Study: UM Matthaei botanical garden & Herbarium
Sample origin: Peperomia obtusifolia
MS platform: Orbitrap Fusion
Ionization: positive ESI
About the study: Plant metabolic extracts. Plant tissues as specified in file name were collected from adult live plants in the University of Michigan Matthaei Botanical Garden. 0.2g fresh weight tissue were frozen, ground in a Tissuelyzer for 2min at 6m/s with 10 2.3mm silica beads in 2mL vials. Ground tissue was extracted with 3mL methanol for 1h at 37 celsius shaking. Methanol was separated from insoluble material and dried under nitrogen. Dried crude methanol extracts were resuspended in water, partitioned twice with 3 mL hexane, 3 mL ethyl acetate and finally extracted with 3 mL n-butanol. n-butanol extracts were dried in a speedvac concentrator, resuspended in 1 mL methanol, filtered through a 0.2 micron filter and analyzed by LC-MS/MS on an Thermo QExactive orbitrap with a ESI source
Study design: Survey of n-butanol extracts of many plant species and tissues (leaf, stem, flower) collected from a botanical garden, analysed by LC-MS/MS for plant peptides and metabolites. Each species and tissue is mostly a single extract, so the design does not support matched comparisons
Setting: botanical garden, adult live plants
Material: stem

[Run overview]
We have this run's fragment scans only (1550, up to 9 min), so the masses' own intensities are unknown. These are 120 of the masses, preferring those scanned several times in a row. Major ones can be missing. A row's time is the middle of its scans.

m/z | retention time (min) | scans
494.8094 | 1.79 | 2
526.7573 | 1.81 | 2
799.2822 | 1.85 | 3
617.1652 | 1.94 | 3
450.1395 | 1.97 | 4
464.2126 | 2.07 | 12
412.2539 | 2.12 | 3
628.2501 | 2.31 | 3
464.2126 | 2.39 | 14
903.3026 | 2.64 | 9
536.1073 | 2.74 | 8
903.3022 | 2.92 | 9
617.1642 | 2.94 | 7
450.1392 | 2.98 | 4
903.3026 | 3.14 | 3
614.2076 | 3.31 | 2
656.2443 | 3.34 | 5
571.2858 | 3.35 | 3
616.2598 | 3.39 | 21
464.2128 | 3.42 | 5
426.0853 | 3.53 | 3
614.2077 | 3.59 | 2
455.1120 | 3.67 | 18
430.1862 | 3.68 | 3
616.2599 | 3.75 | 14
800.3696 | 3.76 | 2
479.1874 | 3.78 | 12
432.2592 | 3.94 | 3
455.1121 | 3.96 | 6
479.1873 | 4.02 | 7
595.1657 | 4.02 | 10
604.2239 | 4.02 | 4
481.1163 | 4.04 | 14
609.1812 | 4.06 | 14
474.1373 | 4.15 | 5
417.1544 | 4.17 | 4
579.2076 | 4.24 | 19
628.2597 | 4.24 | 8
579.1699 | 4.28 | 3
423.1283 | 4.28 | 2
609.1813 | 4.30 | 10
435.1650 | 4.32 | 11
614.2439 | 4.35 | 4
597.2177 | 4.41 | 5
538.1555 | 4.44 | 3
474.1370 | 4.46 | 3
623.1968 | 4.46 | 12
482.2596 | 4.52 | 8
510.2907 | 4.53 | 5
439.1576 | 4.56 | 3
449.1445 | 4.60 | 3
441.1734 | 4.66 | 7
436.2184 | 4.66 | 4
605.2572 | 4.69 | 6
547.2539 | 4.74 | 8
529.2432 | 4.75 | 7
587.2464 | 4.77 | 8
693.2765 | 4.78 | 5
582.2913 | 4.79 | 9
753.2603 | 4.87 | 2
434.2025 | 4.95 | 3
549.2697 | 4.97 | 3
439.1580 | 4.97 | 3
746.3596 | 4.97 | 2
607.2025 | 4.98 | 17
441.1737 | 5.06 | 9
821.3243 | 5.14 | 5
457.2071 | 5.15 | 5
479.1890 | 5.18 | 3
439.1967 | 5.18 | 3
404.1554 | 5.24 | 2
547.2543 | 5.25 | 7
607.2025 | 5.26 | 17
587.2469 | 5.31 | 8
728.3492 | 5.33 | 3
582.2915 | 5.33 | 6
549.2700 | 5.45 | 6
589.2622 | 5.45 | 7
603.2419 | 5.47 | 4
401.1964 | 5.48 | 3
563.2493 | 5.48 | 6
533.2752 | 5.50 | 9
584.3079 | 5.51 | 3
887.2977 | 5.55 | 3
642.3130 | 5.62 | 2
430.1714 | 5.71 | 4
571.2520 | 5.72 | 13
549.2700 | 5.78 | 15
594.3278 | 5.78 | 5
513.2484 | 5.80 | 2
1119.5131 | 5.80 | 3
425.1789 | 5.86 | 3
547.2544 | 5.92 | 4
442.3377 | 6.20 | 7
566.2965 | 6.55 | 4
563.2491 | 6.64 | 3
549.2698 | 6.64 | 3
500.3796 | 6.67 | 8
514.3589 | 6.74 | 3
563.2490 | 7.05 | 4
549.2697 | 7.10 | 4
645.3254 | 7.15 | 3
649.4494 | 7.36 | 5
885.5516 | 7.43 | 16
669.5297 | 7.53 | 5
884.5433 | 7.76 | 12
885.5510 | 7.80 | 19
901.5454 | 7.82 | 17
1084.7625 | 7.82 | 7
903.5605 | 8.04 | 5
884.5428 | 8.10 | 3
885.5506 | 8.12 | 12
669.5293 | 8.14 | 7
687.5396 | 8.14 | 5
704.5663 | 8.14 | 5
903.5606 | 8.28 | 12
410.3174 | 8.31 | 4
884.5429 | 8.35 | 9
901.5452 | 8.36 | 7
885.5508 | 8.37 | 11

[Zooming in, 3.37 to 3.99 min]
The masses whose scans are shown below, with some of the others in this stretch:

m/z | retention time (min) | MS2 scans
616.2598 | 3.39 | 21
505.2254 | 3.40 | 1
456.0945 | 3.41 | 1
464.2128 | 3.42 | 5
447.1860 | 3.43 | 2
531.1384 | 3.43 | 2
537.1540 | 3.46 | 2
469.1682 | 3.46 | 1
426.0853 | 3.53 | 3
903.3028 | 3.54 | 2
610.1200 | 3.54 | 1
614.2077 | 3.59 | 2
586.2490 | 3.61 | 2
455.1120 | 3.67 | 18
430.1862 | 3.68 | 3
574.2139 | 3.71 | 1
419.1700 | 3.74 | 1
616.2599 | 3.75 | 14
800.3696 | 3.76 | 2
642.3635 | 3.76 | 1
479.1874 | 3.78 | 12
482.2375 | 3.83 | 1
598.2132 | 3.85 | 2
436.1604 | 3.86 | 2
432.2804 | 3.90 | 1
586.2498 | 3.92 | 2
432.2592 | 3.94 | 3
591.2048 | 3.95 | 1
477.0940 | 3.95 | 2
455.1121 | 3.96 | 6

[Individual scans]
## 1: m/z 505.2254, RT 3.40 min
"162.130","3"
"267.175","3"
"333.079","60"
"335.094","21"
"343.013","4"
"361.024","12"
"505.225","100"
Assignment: Likely formula C21H38O12 ([M+Na]+, ion C21H38NaO12+). (p = 0.99)

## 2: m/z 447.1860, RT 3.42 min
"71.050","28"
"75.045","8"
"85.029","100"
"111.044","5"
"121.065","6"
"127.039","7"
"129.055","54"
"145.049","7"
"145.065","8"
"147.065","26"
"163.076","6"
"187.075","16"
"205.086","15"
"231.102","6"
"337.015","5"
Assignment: Likely formula C20H30O11 ([M+H]+, ion C20H31O11+). (p = 1.00)

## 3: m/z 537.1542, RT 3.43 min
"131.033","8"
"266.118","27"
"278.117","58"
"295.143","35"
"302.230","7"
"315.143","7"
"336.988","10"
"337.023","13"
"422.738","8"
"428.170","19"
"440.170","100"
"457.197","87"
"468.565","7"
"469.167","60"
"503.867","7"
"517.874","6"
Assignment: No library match. Formula candidates: C24H29N2O10S+ 0.28. Precursor loses SO3 to 457.197.

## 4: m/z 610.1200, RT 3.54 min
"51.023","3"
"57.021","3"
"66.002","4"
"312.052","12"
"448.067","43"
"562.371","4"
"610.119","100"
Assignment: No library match. Formula candidates: C26H28NO14S+ 0.16. Precursor loses C6H10O5 to 448.067. Small ions: 51.023 C4H3+.

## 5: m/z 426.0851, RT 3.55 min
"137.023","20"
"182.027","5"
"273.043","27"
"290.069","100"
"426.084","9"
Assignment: Precursor ion composition C18H20NO9S+; no structure assigned.

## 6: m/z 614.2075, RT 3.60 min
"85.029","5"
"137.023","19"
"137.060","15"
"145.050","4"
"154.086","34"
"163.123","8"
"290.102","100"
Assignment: Composition C27H36NO15+; not identified further. (p = 1.00)

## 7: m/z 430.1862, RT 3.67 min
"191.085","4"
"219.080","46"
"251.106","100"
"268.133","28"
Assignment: Composition C23H28NO7+; not identified further. (p = 1.00) Class: Aporphines.

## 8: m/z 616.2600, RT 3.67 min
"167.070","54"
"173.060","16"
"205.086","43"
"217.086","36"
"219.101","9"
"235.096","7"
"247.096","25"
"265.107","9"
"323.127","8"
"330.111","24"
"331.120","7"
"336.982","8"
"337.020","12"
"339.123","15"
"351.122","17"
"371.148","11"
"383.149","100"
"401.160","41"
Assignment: Likely formula C28H38O14 ([M+NH4]+, ion C28H42NO14+). (p = 0.98) Class: Lignan glycosides.

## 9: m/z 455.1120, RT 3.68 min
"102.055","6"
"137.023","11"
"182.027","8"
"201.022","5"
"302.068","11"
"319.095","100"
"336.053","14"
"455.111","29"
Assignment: Best ion formula, uncertain: C19H23N2O9S+. (p = 0.68)

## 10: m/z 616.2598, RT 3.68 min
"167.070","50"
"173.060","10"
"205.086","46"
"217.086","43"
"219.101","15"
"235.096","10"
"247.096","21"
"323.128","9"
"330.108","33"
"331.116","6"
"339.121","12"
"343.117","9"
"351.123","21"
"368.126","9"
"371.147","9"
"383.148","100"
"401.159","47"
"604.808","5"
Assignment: Likely formula C28H38O14 ([M+NH4]+, ion C28H42NO14+). (p = 0.98)

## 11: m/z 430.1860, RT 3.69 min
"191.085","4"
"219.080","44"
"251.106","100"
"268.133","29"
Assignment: [M+H]+ of C23H27NO7; a weak lead is Asimilobine-2-O-glucoside, COc1c(OC2OC(CO)C(O)C(O)C2O)cc2c3c1-c1ccccc1CC3NCC2 or something close to it. (p = 0.51).
Chance of each structure for C23H27NO7 [M+H]+:
  0.36 Asimilobine-2-O-glucoside, COc1c(OC2OC(CO)C(O)C(O)C2O)cc2c3c1-c1ccccc1CC3NCC2
  0.64 something else

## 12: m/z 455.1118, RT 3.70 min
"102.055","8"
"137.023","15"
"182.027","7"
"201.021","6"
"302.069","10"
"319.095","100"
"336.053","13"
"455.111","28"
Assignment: Best ion formula, uncertain: C19H23N2O9S+. (p = 0.68)

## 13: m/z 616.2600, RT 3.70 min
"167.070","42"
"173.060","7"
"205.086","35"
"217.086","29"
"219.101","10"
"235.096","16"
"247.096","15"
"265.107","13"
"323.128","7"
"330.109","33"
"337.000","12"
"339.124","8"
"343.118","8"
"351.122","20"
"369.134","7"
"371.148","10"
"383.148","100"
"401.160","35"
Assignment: Likely formula C28H38O14 ([M+NH4]+, ion C28H42NO14+). (p = 0.98) Class: Lignan glycosides.

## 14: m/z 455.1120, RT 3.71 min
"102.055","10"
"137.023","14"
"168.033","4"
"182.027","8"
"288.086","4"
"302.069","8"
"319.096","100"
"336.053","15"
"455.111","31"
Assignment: Best ion formula, uncertain: C19H23N2O9S+. (p = 0.68)

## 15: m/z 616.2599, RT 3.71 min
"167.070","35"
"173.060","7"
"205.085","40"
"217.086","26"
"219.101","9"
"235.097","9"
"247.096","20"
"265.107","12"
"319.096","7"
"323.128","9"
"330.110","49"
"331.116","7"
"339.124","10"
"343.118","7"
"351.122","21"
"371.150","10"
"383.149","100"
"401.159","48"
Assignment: Likely formula C28H38O14 ([M+NH4]+, ion C28H42NO14+). Some main peaks are unassigned, so the spectrum may be mixed.

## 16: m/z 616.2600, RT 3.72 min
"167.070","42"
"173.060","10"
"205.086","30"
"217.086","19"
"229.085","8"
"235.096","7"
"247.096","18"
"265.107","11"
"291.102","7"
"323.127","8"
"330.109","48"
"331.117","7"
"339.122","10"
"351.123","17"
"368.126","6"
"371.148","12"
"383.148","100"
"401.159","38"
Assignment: Likely formula C28H38O14 ([M+NH4]+, ion C28H42NO14+). (p = 0.98) Class: Lignan glycosides.

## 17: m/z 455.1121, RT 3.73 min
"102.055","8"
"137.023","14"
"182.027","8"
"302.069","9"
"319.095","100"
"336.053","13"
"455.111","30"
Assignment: Best ion formula, uncertain: C19H23N2O9S+. (p = 0.68)

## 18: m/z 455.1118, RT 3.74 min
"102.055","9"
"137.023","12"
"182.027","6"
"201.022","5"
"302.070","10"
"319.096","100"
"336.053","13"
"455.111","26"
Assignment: Best ion formula, uncertain: C19H23N2O9S+. (p = 0.68)

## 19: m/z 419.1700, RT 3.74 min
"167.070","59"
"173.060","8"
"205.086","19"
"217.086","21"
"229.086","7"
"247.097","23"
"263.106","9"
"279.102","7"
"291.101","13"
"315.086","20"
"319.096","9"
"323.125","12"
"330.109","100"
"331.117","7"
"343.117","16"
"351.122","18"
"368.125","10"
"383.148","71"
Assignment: Tentatively syringaresinol, COc1cc(C2OCC3C(c4cc(OC)c(O)c(OC)c4)OCC23)cc(OC)c1O (C22H26O8, [M+H]+). (p = 0.66).
Chance of each structure for C22H26O8 [M+H]+:
  0.66 syringaresinol, COc1cc(C2OCC3C(c4cc(OC)c(O)c(OC)c4)OCC23)cc(OC)c1O
  0.34 something else

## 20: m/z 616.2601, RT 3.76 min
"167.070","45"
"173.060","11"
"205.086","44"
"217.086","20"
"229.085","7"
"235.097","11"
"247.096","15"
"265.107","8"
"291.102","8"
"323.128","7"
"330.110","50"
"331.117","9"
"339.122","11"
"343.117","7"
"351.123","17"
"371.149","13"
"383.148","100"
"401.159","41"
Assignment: Likely formula C28H38O14 ([M+NH4]+, ion C28H42NO14+). (p = 0.99) Class: Lignan glycosides.

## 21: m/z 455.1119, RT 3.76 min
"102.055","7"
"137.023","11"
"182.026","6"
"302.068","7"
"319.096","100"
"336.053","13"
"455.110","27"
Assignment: Best ion formula, uncertain: C19H23N2O9S+. (p = 0.68)

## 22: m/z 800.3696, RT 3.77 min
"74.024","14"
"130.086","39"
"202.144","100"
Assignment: Best ion formula, uncertain: C36H59NNaO17+. Another ion of the same compound would help confirm this. (p = 0.56)

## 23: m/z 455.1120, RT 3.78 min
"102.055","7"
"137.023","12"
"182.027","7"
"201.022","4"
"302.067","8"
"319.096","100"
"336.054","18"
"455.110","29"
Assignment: Best ion formula, uncertain: C19H23N2O9S+. (p = 0.68)

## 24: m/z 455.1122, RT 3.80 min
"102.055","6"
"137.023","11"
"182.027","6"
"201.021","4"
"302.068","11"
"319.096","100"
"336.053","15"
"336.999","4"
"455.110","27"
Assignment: Best ion formula, uncertain: C19H23N2O9S+. (p = 0.68)

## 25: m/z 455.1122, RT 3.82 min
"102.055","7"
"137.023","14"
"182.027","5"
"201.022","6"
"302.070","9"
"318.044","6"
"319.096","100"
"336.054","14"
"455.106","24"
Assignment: Best ion formula, uncertain: C19H23N2O9S+. (p = 0.68)

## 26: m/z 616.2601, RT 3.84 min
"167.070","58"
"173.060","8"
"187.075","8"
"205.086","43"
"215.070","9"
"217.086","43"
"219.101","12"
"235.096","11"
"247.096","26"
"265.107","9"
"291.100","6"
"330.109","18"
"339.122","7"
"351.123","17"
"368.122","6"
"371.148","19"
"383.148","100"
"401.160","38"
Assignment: Likely formula C28H38O14 ([M+NH4]+, ion C28H42NO14+). (p = 0.98) Class: Lignan glycosides.

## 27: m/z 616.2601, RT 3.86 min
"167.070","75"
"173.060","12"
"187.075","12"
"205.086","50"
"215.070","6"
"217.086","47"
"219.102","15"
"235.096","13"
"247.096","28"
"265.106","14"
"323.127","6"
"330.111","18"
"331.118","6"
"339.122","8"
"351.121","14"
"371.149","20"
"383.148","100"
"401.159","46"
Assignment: Likely formula C28H38O14 ([M+NH4]+, ion C28H42NO14+). (p = 0.99) Class: Lignan glycosides.

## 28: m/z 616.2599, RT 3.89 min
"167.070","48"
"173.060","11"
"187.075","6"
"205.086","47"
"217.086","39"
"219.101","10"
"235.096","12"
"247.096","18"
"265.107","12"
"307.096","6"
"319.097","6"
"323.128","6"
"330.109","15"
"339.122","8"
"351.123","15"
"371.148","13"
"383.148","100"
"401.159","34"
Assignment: Likely formula C28H38O14 ([M+NH4]+, ion C28H42NO14+). (p = 0.99) Class: Lignan glycosides.

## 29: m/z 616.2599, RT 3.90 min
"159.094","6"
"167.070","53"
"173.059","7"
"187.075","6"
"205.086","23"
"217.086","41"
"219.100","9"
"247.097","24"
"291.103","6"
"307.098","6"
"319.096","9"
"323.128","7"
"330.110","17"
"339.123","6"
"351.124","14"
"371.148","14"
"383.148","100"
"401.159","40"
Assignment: Likely formula C28H38O14 ([M+NH4]+, ion C28H42NO14+). Some main peaks are unassigned, so the spectrum may be mixed.

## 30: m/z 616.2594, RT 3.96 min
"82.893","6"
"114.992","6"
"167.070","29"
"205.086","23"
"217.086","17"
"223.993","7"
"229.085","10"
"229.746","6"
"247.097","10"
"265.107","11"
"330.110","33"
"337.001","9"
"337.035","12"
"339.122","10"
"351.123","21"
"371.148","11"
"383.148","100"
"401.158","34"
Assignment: Likely formula C28H38O14 ([M+NH4]+, ion C28H42NO14+). Some main peaks are unassigned, so the spectrum may be mixed.

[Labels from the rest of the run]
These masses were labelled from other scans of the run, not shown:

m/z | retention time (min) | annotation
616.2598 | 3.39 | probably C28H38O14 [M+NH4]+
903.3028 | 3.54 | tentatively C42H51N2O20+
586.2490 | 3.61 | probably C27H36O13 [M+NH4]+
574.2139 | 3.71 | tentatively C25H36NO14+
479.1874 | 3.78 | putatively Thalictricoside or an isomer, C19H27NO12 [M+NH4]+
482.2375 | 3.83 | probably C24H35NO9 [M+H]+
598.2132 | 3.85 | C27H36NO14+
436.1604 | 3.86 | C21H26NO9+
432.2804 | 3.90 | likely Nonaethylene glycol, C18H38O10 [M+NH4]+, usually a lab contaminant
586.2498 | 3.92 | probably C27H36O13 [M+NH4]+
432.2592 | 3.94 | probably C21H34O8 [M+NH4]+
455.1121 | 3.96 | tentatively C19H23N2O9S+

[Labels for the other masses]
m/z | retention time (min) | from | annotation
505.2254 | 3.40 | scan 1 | probably C21H38O12 [M+Na]+
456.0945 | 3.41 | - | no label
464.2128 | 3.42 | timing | probably [M+NH4]+ of the molecule that gives 447.1860 (C20H30O11)
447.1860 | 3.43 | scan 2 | probably C20H30O11 [M+H]+
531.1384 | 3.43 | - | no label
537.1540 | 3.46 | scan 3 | no label
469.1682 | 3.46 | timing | probably [M+Na]+ of the molecule that gives 447.1860 (C20H30O11)
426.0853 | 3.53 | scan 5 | C18H20NO9S+
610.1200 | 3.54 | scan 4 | no label
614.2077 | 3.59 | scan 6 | C27H36NO15+
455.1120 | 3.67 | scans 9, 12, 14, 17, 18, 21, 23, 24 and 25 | tentatively C19H23N2O9S+
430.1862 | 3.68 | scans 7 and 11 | tentatively Asimilobine-2-O-glucoside or an isomer, C23H27NO7 [M+H]+
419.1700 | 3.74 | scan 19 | tentatively syringaresinol, C22H26O8 [M+H]+
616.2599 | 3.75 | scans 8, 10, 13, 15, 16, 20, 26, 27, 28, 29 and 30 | probably C28H38O14 [M+NH4]+
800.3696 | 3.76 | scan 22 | tentatively C36H59NNaO17+
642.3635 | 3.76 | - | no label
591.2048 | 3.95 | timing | probably [M+Na]+ of the molecule that gives 586.2498 (C27H36O13)
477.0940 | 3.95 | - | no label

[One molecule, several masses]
- At 3.43 min, 3 masses probably come from one molecule, C20H30O11: 447.1860 [M+H]+, 469.1682 [M+Na]+ and 464.2128 [M+NH4]+.
- At 3.92 min, 2 masses probably come from one molecule, C27H36O13: 586.2498 [M+NH4]+ and 591.2048 [M+Na]+.